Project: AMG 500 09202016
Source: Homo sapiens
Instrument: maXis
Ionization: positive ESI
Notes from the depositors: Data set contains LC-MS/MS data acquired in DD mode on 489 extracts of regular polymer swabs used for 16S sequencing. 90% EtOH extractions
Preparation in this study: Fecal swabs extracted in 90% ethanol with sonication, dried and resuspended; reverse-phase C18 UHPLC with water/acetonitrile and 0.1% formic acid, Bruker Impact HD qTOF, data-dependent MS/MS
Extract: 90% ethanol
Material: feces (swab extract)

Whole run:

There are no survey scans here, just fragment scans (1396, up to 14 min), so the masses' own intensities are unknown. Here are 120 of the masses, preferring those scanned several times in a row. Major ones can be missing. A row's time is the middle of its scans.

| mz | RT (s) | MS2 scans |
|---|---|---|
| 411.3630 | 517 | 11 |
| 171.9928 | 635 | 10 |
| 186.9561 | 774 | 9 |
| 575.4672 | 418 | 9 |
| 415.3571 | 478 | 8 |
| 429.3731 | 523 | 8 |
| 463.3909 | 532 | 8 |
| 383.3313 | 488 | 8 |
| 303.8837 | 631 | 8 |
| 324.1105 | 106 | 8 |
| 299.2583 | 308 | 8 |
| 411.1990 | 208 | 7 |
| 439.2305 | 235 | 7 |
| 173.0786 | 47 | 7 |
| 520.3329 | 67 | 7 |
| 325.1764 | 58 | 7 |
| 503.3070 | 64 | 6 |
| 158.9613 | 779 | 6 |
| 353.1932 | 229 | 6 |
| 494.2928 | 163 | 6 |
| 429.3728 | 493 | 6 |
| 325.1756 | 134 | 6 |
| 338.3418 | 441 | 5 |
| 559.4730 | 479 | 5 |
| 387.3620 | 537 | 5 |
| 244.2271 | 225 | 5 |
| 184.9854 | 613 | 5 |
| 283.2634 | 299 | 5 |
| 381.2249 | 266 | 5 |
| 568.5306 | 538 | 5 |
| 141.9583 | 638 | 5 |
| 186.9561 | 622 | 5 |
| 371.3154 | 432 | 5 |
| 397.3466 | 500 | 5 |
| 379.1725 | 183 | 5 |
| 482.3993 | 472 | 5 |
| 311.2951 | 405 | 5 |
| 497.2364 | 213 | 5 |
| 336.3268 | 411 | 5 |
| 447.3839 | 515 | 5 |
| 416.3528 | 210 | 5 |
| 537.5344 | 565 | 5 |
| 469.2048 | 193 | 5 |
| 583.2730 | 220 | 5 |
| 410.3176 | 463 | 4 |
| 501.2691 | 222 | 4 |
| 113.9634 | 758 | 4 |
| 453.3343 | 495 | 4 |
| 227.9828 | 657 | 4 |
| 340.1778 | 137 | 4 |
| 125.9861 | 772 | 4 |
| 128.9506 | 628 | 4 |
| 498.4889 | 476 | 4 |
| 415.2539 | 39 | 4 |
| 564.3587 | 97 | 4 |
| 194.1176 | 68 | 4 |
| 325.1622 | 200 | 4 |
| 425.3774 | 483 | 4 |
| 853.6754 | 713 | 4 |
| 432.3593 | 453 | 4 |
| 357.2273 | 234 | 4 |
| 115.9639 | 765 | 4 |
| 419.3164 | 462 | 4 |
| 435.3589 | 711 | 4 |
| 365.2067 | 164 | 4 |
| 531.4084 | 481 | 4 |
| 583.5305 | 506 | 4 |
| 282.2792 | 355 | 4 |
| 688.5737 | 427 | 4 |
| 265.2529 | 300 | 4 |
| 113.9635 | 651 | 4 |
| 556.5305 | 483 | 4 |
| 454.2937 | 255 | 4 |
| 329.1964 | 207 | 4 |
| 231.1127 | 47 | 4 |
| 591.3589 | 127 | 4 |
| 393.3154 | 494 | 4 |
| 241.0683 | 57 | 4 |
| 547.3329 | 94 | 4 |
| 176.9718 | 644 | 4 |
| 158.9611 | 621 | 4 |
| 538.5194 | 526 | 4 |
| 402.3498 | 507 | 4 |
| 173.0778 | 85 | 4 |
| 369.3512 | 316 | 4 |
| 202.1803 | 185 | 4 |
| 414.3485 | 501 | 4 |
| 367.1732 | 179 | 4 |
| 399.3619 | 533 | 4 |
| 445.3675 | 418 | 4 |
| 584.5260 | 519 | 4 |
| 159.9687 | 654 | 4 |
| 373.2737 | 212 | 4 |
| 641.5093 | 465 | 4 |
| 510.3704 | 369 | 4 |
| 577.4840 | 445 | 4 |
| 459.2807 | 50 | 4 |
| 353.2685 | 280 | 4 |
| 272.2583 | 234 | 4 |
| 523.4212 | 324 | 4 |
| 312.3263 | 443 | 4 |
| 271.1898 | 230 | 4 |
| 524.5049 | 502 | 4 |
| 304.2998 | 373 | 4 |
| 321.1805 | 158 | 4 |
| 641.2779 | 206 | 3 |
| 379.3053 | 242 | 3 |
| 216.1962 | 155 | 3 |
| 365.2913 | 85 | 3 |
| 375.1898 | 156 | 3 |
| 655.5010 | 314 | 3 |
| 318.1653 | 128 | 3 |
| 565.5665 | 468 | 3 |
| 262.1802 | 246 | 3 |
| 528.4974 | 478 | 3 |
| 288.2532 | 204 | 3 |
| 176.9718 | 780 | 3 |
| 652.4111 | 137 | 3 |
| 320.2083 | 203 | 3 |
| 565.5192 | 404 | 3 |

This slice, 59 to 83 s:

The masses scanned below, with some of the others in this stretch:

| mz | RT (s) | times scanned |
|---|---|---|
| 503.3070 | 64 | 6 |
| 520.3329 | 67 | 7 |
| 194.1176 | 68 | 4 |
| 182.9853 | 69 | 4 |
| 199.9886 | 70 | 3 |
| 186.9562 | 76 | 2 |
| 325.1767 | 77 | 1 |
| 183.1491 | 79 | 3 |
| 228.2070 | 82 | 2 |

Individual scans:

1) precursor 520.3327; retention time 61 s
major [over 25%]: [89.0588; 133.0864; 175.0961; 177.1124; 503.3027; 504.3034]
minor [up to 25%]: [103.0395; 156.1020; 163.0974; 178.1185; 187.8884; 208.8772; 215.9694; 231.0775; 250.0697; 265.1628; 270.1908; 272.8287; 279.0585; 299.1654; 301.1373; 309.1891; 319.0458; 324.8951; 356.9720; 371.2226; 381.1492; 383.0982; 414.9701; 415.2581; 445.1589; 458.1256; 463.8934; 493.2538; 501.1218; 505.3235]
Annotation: The ion is C22H50NO12+.
Peak formulas, by exact mass: 504.3034 = C21H46NO12+ | 503.3027 = C22H47O12+ | 415.2581 = C21H37NO7+• | 265.1628 = C12H25O6+ | 177.1124 = C8H17O4+ | 175.0961 = C8H15O4+ | 156.1020 = C8H14NO2+ | 133.0864 = C6H13O3+ | 103.0395 = C4H7O3+ | 89.0588 = C4H9O2+

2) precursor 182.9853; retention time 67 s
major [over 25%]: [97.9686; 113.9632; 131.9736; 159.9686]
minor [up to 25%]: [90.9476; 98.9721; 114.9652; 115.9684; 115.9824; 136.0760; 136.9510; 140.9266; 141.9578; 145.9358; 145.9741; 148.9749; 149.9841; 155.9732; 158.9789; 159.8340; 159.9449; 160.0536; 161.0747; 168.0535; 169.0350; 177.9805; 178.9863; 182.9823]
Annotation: Reads as inorganic or metal-containing ion.

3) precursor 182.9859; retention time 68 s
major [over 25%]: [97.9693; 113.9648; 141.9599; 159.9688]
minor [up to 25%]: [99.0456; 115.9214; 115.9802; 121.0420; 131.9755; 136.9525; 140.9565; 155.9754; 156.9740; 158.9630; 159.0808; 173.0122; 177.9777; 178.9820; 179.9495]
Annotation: Reads as inorganic or metal-containing ion.

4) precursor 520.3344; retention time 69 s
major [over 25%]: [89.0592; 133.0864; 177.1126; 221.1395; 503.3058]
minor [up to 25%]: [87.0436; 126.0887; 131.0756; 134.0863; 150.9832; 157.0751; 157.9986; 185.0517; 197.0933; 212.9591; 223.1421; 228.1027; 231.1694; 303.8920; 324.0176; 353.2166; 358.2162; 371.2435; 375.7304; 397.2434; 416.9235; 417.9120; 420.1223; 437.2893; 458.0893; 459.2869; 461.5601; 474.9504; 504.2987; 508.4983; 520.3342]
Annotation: Tentative composition C22H50NO12+.
Peak formulas, by exact mass: 520.3342 = C22H50NO12+ precursor | 504.2987 = C21H46NO12+ | 503.3058 = C22H47O12+ | 371.2435 = C20H35O6+ | 228.1027 = C14H14NO2+ | 221.1395 = C13H19NO2+• | 177.1126 = C8H17O4+ | 133.0864 = C6H13O3+ | 89.0592 = C4H9O2+ | 87.0436 = C4H7O2+

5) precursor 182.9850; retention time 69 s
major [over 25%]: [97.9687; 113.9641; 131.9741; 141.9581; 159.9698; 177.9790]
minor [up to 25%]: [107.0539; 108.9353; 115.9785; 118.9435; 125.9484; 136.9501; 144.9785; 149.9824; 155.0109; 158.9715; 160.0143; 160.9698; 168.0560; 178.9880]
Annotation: Reads as inorganic or metal-containing ion.

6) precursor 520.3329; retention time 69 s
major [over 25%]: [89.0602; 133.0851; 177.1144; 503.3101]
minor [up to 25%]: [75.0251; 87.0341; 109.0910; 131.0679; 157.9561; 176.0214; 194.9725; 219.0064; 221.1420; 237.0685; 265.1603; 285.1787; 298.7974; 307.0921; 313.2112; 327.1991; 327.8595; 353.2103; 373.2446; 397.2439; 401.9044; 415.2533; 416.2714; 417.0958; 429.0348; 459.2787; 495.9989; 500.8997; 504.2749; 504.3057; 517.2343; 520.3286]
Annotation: The ion is C22H50NO12+. This scan alone may not settle the call.
Peak formulas, by exact mass: 520.3286 = C22H50NO12+ precursor | 459.2787 = C20H43O11+ | 415.2533 = C18H39O10+ | 327.1991 = C14H31O8+ | 221.1420 = C13H19NO2+• | 177.1144 = C11H15NO+• | 133.0851 = C6H13O3+ | 89.0602 = C4H9O2+

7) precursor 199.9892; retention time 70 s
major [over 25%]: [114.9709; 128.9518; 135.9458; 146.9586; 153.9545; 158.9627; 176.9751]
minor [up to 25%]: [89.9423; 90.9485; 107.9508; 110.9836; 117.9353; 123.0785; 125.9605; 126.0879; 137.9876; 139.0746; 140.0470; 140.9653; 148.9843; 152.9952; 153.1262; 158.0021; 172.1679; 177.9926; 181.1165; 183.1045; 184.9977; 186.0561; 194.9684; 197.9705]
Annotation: Reads as inorganic or metal-containing ion.

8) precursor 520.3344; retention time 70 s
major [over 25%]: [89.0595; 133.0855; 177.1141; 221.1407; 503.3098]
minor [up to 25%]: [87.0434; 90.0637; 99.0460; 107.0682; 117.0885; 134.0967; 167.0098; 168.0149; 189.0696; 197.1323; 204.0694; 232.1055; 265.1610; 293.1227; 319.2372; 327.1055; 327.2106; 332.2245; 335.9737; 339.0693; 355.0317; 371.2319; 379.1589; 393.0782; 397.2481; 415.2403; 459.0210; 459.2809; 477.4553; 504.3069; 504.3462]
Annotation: The ion is C22H50NO12+.
Peak formulas, by exact mass: 459.2809 = C20H43O11+ | 371.2319 = C19H33NO6+• | 221.1407 = C13H19NO2+• | 197.1323 = C15H17+ | 189.0696 = C15H9+ | 177.1141 = C11H15NO+• | 133.0855 = C6H13O3+ | 89.0595 = C4H9O2+ | 87.0434 = C4H7O2+

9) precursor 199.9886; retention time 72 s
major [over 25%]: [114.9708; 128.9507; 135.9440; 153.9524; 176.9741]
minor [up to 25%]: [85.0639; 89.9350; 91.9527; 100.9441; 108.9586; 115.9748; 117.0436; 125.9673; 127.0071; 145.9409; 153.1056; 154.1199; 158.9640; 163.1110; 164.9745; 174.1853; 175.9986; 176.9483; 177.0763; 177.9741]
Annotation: Reads as inorganic or metal-containing ion. This scan alone may not settle the call.

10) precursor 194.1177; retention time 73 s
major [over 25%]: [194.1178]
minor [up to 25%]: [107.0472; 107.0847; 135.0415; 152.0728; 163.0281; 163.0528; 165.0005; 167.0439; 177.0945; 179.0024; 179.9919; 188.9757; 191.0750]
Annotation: The ion is C11H16NO2+.

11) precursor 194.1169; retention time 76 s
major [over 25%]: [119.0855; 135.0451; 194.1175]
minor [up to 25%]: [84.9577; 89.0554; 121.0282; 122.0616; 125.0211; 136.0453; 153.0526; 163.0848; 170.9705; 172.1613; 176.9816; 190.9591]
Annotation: Tentative composition C11H16NO2+.

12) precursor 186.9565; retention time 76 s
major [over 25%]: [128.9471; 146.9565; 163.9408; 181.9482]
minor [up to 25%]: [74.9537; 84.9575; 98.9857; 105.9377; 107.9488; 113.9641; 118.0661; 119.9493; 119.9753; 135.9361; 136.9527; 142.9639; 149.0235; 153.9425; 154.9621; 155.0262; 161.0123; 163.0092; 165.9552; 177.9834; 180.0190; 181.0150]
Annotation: Reads as inorganic or metal-containing ion. This scan alone may not settle the call.

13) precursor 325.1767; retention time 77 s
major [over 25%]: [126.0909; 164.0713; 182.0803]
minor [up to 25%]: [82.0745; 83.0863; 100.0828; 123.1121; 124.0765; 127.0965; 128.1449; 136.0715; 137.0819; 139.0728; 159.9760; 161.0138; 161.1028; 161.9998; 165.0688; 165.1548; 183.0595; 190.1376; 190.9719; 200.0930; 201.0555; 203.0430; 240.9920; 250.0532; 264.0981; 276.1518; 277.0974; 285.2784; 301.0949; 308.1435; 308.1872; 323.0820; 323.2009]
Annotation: Tentative composition C16H25N2O5+. This scan alone may not settle the call.
Peak formulas, by exact mass: 182.0803 = C9H12NO3+ | 165.0688 = C13H9+ | 164.0713 = C9H10NO2+ | 126.0909 = C7H12NO+ | 124.0765 = C7H10NO+ | 83.0863 = C6H11+

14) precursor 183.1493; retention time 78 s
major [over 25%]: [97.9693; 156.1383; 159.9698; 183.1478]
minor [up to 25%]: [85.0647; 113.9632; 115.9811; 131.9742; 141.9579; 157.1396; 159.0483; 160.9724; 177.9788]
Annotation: C10H19N2O+; most likely C10H18N2O as [M+H]+. No structure assigned. Much of the strong signal is not assigned to this ion.

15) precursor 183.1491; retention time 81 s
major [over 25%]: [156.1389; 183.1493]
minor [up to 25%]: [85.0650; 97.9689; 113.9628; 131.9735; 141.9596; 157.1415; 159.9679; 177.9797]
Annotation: C10H19N2O+; most likely C10H18N2O as [M+H]+. No structure assigned.
Peak formulas, by exact mass: 183.1493 = C10H19N2O+ precursor | 156.1389 = C9H18NO+ | 85.0650 = C5H9O+

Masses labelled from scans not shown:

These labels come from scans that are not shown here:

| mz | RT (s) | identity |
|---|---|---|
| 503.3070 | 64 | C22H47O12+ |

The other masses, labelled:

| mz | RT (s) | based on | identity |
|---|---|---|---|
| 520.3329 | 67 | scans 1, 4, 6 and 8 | C22H50NO12+ |
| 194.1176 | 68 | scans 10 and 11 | probably C11H16NO2+ |
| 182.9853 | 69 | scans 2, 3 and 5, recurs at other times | probably an inorganic or metal-containing ion (perhaps background, or a peak's tail) |
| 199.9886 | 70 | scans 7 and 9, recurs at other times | probably an inorganic or metal-containing ion (perhaps background, or a peak's tail) |
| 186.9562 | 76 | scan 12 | probably an inorganic or metal-containing ion |
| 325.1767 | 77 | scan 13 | tentatively C16H25N2O5+ |
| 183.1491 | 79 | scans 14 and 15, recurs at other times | probably C10H18N2O [M+H]+ (the spectrum may be mixed) (perhaps background, or a peak's tail) |
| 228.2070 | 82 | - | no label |